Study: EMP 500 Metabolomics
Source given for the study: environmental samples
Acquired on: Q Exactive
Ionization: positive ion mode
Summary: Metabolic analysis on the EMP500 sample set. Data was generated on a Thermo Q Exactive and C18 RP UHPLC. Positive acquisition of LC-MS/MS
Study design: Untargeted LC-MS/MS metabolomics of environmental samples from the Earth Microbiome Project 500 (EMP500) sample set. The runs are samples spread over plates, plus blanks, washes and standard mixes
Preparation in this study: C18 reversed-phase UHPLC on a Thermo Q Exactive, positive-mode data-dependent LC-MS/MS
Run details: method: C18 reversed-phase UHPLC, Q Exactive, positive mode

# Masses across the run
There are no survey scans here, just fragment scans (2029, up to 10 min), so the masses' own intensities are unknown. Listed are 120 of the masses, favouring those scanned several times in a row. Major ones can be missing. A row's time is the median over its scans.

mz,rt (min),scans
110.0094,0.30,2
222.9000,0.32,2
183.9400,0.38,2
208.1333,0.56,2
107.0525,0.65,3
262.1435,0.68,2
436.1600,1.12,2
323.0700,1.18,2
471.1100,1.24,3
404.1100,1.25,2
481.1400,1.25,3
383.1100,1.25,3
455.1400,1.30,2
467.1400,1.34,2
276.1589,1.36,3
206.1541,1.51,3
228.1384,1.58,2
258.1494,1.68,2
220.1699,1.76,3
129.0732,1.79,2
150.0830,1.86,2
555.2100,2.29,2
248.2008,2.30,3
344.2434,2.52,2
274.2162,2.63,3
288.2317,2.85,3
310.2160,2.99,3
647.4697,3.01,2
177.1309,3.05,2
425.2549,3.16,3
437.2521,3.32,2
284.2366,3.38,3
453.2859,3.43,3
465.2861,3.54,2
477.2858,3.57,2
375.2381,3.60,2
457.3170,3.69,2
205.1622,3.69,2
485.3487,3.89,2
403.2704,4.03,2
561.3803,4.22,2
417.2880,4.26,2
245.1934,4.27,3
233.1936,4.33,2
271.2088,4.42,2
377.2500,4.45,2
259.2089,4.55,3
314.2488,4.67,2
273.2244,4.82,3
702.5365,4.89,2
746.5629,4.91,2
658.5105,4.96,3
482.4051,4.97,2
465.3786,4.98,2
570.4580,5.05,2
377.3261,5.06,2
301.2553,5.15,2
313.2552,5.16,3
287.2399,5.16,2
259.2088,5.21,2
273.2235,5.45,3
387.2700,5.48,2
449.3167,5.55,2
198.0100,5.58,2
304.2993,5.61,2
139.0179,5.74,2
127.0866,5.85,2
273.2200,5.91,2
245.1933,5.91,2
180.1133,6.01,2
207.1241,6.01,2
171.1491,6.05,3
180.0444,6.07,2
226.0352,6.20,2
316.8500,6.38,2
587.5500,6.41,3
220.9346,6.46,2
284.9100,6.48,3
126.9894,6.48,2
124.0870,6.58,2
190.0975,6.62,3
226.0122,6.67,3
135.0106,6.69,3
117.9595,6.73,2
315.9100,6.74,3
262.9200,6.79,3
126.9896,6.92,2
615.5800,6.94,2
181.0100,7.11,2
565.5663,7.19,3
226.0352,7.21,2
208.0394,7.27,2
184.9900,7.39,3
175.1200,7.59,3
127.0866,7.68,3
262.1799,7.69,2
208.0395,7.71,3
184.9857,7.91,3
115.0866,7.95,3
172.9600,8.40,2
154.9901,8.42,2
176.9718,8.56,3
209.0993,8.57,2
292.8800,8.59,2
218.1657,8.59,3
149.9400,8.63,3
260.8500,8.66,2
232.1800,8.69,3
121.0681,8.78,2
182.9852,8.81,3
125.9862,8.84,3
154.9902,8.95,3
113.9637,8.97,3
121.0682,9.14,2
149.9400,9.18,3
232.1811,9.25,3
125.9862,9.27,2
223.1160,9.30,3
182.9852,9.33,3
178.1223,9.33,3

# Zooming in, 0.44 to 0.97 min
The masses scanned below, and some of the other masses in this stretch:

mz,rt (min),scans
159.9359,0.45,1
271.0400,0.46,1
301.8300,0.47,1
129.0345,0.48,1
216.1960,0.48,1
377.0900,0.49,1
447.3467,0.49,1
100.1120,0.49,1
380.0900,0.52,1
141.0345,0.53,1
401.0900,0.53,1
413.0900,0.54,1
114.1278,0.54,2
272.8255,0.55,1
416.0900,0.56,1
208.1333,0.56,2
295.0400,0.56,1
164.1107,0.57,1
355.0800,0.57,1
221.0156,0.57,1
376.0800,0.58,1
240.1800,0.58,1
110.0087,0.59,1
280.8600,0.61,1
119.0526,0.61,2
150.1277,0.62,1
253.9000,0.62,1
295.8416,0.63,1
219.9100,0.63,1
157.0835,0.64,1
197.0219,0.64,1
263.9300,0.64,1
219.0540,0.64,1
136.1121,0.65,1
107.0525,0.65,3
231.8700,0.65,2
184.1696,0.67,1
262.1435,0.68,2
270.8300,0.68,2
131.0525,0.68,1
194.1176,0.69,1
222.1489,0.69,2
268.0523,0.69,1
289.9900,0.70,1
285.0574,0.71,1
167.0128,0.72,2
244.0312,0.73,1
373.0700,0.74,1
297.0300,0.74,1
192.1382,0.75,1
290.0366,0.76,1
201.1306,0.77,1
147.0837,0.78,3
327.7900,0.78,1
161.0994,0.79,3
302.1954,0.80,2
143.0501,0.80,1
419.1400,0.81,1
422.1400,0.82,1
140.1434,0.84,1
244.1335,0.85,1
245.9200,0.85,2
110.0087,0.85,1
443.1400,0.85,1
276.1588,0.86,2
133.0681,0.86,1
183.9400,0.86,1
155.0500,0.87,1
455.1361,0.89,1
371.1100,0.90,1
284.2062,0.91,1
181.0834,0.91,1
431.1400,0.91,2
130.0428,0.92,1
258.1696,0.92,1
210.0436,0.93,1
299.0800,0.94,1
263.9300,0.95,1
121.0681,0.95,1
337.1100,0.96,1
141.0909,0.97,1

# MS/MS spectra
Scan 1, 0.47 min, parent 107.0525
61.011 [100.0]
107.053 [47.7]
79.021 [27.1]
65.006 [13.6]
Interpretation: Likely formula C4H10OS ([M+H]+, ion C4H11OS+). Estimated probability 0.97.
Peak formulas, by exact mass:
61.011 = C2H5S+ (loss of C2H6O)
65.006 = CH5OS+ (loss of C3H6)
79.021 = C2H7OS+ (loss of C2H4)
107.053 = C4H11OS+ (precursor)
Ranked candidates for C4H10OS [M+H]+:
0.31 Diethyl sulfoxide, CCS(=O)CC
0.04 C=[SH](=O)CCC
0.65 something else

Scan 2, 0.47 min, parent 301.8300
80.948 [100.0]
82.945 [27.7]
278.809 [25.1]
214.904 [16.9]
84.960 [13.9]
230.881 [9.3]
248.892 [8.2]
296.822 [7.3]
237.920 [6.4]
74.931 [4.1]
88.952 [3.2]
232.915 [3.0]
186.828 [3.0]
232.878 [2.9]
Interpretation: Reads as inorganic or metal-containing ion. Estimated probability 0.65.

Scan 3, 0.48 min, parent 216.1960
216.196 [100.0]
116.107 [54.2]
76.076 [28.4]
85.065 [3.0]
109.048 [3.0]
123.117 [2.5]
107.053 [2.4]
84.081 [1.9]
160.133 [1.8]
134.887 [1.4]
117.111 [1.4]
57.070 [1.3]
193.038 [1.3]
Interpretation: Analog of 4-Hydroxy-1-(2-hydroxyethyl)-2,2,6,6-tetramethylpiperidine (CC1(C)CC(O)CC(C)(C)N1CCO); mass difference +14.0157, +CH2. Ion C12H26NO2+, neutral C12H25NO2. The link is tentative.
Peak formulas, by exact mass:
57.070 = C4H9+ (loss of C8H17NO2)
76.076 = C3H10NO+ (loss of C9H16O)
84.081 = C5H10N+ (loss of C7H16O2)
85.065 = C5H9O+ (loss of C7H17NO)
116.107 = C6H14NO+ (loss of C6H12O)
123.117 = C9H15+
216.196 = C12H26NO2+ (precursor)

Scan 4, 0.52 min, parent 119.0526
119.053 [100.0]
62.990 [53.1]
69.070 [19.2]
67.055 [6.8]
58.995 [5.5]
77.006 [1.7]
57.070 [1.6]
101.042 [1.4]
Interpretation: Likely formula C5H10OS ([M+H]+, ion C5H11OS+). Estimated probability 0.96.
Peak formulas, by exact mass:
58.995 = C2H3S+ (loss of C3H8O)
62.990 = CH3OS+ (loss of C4H8)
67.055 = C5H7+
69.070 = C5H9+ (loss of H2OS)
119.053 = C5H11OS+ (precursor)
Ranked candidates for C5H10OS [M+H]+:
0.41 3-methyl-1-sulfinylbutane, CC(C)CC=S=O
0.06 1-sulfinylpentane, CCCCC=[S+][O-] (in silico)
0.05 2-methyl-1-sulfinylbutane, CCC(C)C=S=O
0.48 something else

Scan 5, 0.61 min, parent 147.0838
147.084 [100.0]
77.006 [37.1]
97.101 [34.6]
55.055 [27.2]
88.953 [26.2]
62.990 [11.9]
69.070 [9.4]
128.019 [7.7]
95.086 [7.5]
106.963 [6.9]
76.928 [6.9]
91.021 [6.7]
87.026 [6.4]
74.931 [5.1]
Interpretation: Likely formula C7H14OS ([M+H]+, ion C7H15OS+). Estimated probability 0.86.
Peak formulas, by exact mass:
55.055 = C4H7+ (loss of C3H8OS)
62.990 = CH3OS+ (loss of C6H12)
69.070 = C5H9+ (loss of C2H6OS)
77.006 = C2H5OS+ (loss of C5H10)
87.026 = C4H7S+ (loss of C3H8O)
91.021 = C3H7OS+ (loss of C4H8)
95.086 = C7H11+
97.101 = C7H13+ (loss of H2OS)
147.084 = C7H15OS+ (precursor)
Ranked candidates for C7H14OS [M+H]+:
0.11 CCCCCCC=S=O (in silico)
0.89 something else

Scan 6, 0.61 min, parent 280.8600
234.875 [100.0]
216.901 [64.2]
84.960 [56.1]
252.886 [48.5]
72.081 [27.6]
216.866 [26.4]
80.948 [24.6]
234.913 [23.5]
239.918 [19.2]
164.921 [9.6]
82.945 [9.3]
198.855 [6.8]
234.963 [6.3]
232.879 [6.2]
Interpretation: Reads as inorganic or metal-containing ion. Estimated probability 0.80.

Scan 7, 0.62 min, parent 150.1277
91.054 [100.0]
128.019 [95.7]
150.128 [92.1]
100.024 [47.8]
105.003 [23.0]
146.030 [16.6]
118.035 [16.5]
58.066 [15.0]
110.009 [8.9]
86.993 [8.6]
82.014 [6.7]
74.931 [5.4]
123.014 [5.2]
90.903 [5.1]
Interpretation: Ion formula C10H16N+; adduct and structure open.

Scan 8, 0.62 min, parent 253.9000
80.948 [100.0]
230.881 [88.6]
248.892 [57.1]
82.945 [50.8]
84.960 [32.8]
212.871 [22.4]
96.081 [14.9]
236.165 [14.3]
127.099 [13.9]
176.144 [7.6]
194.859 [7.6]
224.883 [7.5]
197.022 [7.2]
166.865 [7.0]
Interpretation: Reads as inorganic or metal-containing ion. Estimated probability 0.80.

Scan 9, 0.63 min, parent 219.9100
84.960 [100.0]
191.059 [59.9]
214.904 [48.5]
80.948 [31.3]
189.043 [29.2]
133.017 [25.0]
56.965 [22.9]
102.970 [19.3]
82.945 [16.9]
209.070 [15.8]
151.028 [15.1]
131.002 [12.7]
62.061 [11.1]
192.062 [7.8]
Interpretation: Reads as inorganic or metal-containing ion. This scan alone may not settle the call. Estimated probability 0.78.

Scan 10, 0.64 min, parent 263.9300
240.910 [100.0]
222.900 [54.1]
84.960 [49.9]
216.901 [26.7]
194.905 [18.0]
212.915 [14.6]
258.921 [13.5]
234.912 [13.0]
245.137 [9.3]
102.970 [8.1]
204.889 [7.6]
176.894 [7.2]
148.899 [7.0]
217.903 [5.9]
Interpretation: Reads as inorganic or metal-containing ion. Estimated probability 0.80.

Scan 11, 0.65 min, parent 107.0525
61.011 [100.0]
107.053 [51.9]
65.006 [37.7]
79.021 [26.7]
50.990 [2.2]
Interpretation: Likely formula C4H10OS ([M+H]+, ion C4H11OS+). Estimated probability 0.97.
Peak formulas, by exact mass:
61.011 = C2H5S+ (loss of C2H6O)
65.006 = CH5OS+ (loss of C3H6)
79.021 = C2H7OS+ (loss of C2H4)
107.053 = C4H11OS+ (precursor)
Ranked candidates for C4H10OS [M+H]+:
0.31 Diethyl sulfoxide, CCS(=O)CC
0.04 C=[SH](=O)CCC
0.65 something else

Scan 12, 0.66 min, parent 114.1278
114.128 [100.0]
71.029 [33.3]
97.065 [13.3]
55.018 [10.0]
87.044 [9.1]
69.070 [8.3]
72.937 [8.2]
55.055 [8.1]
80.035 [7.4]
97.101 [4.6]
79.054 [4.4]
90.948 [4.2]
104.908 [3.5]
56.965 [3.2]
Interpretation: Tentative composition C7H16N+.

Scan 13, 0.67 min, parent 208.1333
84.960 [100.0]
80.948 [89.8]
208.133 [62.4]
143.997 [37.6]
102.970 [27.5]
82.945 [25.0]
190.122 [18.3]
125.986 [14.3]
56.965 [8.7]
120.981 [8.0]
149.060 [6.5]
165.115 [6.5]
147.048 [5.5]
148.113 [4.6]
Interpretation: Tentative composition C12H18NO2+. Much of the strong signal is not assigned to this ion.

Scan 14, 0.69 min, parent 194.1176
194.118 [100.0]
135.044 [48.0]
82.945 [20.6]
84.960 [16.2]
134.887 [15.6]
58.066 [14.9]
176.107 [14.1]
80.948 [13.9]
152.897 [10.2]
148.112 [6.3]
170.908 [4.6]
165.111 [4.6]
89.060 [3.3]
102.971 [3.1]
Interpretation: Likely formula C11H15NO2 ([M+H]+, ion C11H16NO2+). Estimated probability 0.83.
Peak formulas, by exact mass:
58.066 = C3H8N+ (loss of C8H8O2)
135.044 = C8H7O2+ (loss of C3H9N)
148.112 = C10H14N+ (loss of CH2O2)
176.107 = C11H14NO+ (loss of H2O)
194.118 = C11H16NO2+ (precursor)

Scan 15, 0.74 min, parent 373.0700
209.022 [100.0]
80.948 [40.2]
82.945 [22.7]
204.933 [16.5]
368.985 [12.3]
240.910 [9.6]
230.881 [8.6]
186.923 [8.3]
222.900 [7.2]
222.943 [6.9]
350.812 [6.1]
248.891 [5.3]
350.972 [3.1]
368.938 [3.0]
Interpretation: Reads as inorganic or metal-containing ion. Estimated probability 0.65.

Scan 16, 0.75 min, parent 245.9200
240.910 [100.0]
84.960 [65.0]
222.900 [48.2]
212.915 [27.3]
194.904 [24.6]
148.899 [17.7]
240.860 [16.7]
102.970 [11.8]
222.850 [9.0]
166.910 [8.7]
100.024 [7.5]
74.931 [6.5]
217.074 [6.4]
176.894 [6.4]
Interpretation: Reads as inorganic or metal-containing ion. Estimated probability 0.80.

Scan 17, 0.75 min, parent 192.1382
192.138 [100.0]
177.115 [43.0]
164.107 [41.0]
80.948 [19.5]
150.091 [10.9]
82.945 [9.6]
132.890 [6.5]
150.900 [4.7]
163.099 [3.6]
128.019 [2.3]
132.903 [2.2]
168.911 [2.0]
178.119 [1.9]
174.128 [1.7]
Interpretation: Tentative composition C12H18NO+. Possibly formed in the source. Estimated probability 0.72.
Peak formulas, by exact mass:
150.091 = C9H12NO+ (loss of C3H6)
164.107 = C10H14NO+ (loss of C2H4)
174.128 = C12H16N+ (loss of H2O)
192.138 = C12H18NO+ (precursor)

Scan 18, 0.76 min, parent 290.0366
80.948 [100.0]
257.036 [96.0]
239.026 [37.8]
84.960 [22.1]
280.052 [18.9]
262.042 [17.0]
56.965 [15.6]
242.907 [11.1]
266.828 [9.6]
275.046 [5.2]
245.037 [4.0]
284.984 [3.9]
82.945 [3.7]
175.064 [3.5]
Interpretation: Reads as metal adduct ion. Estimated probability 0.58.

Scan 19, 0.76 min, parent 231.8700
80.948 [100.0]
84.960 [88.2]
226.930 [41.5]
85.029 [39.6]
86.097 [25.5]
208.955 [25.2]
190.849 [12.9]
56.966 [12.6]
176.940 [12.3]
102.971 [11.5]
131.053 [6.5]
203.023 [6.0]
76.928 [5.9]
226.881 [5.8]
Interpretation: Reads as inorganic or metal-containing ion. Estimated probability 0.80.

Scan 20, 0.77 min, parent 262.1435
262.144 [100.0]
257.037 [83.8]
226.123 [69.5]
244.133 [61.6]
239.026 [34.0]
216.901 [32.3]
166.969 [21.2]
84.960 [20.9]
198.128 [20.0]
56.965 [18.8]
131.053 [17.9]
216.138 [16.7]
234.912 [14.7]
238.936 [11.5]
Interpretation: Likely formula C15H19NO3 ([M+H]+, ion C15H20NO3+).

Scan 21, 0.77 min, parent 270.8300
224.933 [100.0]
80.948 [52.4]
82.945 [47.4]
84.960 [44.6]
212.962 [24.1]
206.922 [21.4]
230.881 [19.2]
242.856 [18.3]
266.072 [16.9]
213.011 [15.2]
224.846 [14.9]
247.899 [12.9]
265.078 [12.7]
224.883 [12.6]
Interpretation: Reads as inorganic or metal-containing ion. Estimated probability 0.80.

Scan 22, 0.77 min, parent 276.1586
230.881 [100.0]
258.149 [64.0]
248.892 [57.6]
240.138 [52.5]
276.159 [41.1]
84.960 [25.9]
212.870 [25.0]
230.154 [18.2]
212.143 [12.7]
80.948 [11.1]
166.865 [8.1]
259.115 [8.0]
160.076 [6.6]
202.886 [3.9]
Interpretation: Likely formula C16H21NO3 ([M+H]+, ion C16H22NO3+). Much of the strong signal is not assigned to this ion.

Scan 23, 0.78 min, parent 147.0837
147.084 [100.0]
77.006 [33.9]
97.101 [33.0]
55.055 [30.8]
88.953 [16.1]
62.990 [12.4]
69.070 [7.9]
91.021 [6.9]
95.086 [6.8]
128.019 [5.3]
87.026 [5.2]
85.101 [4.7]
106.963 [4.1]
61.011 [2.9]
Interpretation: Likely formula C7H14OS ([M+H]+, ion C7H15OS+). Estimated probability 0.84.
Peak formulas, by exact mass:
55.055 = C4H7+ (loss of C3H8OS)
61.011 = C2H5S+ (loss of C5H10O)
62.990 = CH3OS+ (loss of C6H12)
69.070 = C5H9+ (loss of C2H6OS)
77.006 = C2H5OS+ (loss of C5H10)
85.101 = C6H13+ (loss of CH2OS)
87.026 = C4H7S+ (loss of C3H8O)
91.021 = C3H7OS+ (loss of C4H8)
95.086 = C7H11+
97.101 = C7H13+ (loss of H2OS)
147.084 = C7H15OS+ (precursor)

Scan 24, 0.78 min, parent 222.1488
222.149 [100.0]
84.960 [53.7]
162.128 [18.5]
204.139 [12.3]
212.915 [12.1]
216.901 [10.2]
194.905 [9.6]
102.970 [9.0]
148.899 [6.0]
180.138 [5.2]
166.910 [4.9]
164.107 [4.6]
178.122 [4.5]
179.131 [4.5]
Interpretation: Tentative composition C13H20NO2+.

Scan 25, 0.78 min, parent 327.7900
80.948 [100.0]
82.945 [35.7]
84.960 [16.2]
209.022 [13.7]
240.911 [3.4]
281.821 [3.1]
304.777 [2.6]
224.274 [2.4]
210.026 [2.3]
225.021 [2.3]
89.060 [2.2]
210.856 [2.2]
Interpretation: Reads as inorganic or metal-containing ion. Estimated probability 0.80.

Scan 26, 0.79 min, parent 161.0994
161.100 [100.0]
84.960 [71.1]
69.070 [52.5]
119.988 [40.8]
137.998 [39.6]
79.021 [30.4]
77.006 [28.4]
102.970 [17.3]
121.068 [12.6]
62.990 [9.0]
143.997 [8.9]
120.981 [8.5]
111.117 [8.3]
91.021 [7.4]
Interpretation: Likely formula C8H16OS ([M+H]+, ion C8H17OS+).

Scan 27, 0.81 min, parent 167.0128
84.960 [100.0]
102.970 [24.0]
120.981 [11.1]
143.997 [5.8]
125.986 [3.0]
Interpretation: Probably not a sample metabolite as such: calcium adduct ion, CaC5H7N2O2+. Estimated probability 0.89.

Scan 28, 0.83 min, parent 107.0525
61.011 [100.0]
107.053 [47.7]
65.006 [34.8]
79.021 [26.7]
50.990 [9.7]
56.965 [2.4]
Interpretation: Likely formula C4H10OS ([M+H]+, ion C4H11OS+). Estimated probability 0.97.
Peak formulas, by exact mass:
50.990 = H3OS+ (loss of C4H8)
61.011 = C2H5S+ (loss of C2H6O)
65.006 = CH5OS+ (loss of C3H6)
79.021 = C2H7OS+ (loss of C2H4)
107.053 = C4H11OS+ (precursor)
Ranked candidates for C4H10OS [M+H]+:
0.31 Diethyl sulfoxide, CCS(=O)CC
0.04 C=[SH](=O)CCC
0.65 something else

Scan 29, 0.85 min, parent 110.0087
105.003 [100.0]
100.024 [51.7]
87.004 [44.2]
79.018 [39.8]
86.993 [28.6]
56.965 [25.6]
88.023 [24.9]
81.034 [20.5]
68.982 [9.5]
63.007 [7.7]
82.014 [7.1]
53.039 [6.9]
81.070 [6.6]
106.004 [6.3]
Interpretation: Probably not a sample metabolite as such: magnesium adduct ion, MgC3H4NO2+. This scan alone may not settle the call. Estimated probability 0.94.

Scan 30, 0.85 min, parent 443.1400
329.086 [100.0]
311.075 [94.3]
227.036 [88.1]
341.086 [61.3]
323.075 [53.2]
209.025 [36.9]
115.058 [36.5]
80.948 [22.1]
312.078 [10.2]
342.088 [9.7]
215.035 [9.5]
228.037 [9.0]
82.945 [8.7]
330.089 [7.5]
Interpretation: Tentative formulas, best first: C21H28KN2O4S+, score 0.85. The first would be C21H28N2O4S as [M+K]+. Under C21H28KN2O4S+: assigned ions: 329.086 C18H17O4S+, 311.075 C18H15O3S+, 115.058 C6H11S+. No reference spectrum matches.

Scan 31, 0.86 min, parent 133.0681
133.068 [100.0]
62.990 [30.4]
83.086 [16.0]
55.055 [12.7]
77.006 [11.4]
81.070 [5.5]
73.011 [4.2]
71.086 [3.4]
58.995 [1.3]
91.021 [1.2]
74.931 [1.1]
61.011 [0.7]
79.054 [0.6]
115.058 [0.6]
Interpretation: Likely formula C6H12OS ([M+H]+, ion C6H13OS+). Estimated probability 0.87.
Peak formulas, by exact mass:
55.055 = C4H7+ (loss of C2H6OS)
58.995 = C2H3S+ (loss of C4H10O)
62.990 = CH3OS+ (loss of C5H10)
71.086 = C5H11+ (loss of CH2OS)
73.011 = C3H5S+ (loss of C3H8O)
77.006 = C2H5OS+ (loss of C4H8)
81.070 = C6H9+
83.086 = C6H11+ (loss of H2OS)
133.068 = C6H13OS+ (precursor)
Ranked candidates for C6H12OS [M+H]+:
0.37 1-sulfinylhexane, CCCCCC=S=O
0.14 3-methyl-1-sulfinylpentane, CCC(C)CC=S=O
0.49 something else

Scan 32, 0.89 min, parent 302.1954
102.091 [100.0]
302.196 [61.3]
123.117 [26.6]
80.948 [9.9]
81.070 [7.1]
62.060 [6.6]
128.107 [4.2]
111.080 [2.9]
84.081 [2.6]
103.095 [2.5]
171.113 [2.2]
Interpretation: Tentatively CC1(C)CC(OC(=O)CCC(=O)O)CC(C)(C)N1CCO (C15H27NO5, [M+H]+). Estimated probability 0.64.
Peak formulas, by exact mass:
62.060 = C2H8NO+
81.070 = C6H9+
102.091 = C5H12NO+
123.117 = C9H15+ (loss of C6H13NO5)
128.107 = C7H14NO+ (loss of C8H14O4)
302.196 = C15H28NO5+ (precursor)
Ranked candidates for C15H27NO5 [M+H]+:
0.64 CC1(C)CC(OC(=O)CCC(=O)O)CC(C)(C)N1CCO
0.05 CC1(C)CC(O)CC(C)(C)N1CCOC(=O)CCC(=O)O
0.04 CCON1C(C)(C)CC(OC(=O)CCC(=O)O)CC1(C)C
0.03 CC(O)N1C(C)(C)CC(OC(=O)CCC(=O)O)CC1(C)C
0.24 something else

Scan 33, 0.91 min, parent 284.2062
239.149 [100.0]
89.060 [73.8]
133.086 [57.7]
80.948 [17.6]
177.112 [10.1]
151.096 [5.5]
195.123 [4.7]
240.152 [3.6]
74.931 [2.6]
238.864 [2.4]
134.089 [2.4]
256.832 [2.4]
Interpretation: Likely formula C12H26O6 ([M+NH4]+, ion C12H30NO6+). Estimated probability 0.92.
Peak formulas, by exact mass:
89.060 = C4H9O2+
133.086 = C6H13O3+
151.096 = C6H15O4+ (loss of C6H15NO2)
195.123 = C8H19O5+ (loss of C4H11NO)
239.149 = C10H23O6+ (loss of C2H7N)
Ranked candidates for C12H26O6 [M+NH4]+:
0.54 3,6,9,12,15-Pentaoxaheptadecan-1-ol, CCOCCOCCOCCOCCOCCO
0.46 something else

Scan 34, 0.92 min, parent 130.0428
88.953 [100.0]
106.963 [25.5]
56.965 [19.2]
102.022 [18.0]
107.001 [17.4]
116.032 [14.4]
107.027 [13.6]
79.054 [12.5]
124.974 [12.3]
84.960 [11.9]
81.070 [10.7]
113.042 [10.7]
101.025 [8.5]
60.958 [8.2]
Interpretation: Low-mass fragments fit 81.070 C6H9+, 79.054 C6H7+. Formula: undetermined. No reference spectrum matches.

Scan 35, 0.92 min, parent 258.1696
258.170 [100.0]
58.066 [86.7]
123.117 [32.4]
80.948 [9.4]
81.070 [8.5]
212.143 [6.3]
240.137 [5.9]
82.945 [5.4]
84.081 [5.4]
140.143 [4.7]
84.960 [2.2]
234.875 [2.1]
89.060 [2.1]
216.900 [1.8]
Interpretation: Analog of 2,2,6,6-Tetramethyl-4-piperidinyl methacrylate (C=C(C)C(=O)OC1CC(C)(C)NC(C)(C)C1); mass difference +31.9898, +O2. Formula C13H23NO4, [M+H]+. Probably two more oxygens; the site is not known. Treat the relationship as a lead only.
Peak formulas, by exact mass:
58.066 = C3H8N+
81.070 = C6H9+ (loss of C7H15NO4)
84.081 = C5H10N+ (loss of C8H14O4)
89.060 = C4H9O2+ (loss of C9H15NO2)
123.117 = C9H15+ (loss of C4H9NO4)
140.143 = C9H18N+ (loss of C4H6O4)
258.170 = C13H24NO4+ (precursor)

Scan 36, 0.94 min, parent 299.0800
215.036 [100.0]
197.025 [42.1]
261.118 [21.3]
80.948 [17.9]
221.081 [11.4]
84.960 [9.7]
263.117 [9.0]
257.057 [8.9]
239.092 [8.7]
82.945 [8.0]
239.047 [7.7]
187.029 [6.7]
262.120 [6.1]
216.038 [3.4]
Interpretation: Tentative composition C11H15N4O4S+. This scan alone may not settle the call. Estimated probability 0.51.
Peak formulas, by exact mass:
187.029 = C5H7N4O2S+ (loss of C6H8O2)
197.025 = C7H7N3O2S+•
215.036 = C7H9N3O3S+•
Ranked candidates for C11H14N4O4S [M+H]+:
0.34 5'-Methylthioinosine, CSCC1OC(n2cnc3c(=O)[nH]cnc32)C(O)C1O
0.66 something else

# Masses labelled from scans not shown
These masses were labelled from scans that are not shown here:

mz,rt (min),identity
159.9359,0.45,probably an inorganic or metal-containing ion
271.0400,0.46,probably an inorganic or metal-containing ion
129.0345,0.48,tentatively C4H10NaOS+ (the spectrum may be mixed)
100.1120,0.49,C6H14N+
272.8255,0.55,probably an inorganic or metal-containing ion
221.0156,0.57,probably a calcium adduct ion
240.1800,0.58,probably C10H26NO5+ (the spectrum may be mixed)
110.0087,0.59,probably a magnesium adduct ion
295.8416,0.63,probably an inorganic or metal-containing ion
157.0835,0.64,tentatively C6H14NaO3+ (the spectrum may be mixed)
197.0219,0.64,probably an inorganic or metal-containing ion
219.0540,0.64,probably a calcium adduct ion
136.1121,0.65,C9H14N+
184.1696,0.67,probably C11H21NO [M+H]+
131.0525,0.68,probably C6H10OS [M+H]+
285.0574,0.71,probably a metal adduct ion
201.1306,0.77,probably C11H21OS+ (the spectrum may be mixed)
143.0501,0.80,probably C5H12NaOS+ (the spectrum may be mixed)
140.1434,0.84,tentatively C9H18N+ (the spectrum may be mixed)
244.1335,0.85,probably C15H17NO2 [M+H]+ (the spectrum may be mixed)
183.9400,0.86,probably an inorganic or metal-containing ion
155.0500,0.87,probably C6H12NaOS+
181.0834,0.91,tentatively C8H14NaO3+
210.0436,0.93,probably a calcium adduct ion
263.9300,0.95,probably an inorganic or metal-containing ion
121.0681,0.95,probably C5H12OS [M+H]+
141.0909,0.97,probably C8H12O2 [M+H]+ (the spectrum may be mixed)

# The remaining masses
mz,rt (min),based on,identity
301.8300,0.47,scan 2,probably an inorganic or metal-containing ion
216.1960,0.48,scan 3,C12H26NO2+
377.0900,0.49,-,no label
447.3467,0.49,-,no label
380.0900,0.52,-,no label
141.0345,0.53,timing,probably [M+Na]+ of the molecule that gives 119.0526 (C5H10OS)
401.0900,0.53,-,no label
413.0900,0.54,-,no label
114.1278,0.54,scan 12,tentatively C7H16N+
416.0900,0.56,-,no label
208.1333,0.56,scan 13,tentatively C12H18NO2+ (the spectrum may be mixed)
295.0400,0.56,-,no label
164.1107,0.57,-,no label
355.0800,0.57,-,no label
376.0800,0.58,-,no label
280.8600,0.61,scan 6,probably an inorganic or metal-containing ion
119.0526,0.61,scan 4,probably C5H10OS [M+H]+
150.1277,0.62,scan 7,probably C10H16N+
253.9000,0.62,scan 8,probably an inorganic or metal-containing ion
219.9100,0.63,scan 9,probably an inorganic or metal-containing ion
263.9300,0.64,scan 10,probably an inorganic or metal-containing ion
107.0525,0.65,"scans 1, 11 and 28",probably C4H10OS [M+H]+
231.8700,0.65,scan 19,probably an inorganic or metal-containing ion
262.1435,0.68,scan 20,probably C15H19NO3 [M+H]+
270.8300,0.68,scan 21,probably an inorganic or metal-containing ion
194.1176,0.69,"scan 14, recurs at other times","probably C11H15NO2 [M+H]+ (perhaps background, or a peak's tail)"
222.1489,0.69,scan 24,tentatively C13H20NO2+
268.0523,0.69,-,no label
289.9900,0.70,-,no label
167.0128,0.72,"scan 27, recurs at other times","probably a calcium adduct ion (perhaps background, or a peak's tail)"
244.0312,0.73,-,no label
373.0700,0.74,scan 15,probably an inorganic or metal-containing ion
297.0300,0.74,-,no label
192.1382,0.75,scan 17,tentatively C12H18NO+
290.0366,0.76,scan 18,probably a metal adduct ion
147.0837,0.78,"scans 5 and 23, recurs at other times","probably C7H14OS [M+H]+ (perhaps background, or a peak's tail)"
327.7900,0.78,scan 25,probably an inorganic or metal-containing ion
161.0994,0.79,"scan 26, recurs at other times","probably C8H16OS [M+H]+ (perhaps background, or a peak's tail)"
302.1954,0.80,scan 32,"tentatively CC1(C)CC(OC(=O)CCC(=O)O)CC(C)(C)N1CCO, C15H27NO5 [M+H]+, usually a lab contaminant"
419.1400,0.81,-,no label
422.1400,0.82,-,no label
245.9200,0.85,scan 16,probably an inorganic or metal-containing ion
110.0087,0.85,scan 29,probably a magnesium adduct ion
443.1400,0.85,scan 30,no label
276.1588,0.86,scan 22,probably C16H21NO3 [M+H]+ (the spectrum may be mixed)
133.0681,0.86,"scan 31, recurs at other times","probably C6H12OS [M+H]+ (perhaps background, or a peak's tail)"
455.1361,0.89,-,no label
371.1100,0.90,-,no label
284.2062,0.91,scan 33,probably C12H26O6 [M+NH4]+
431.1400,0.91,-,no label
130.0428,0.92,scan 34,no label
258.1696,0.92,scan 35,probably C13H23NO4 [M+H]+
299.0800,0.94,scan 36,tentatively C11H15N4O4S+
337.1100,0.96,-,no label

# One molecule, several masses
- At 0.61 min, 2 masses probably come from one molecule, C5H10OS: 119.0526 [M+H]+ and 141.0345 [M+Na]+.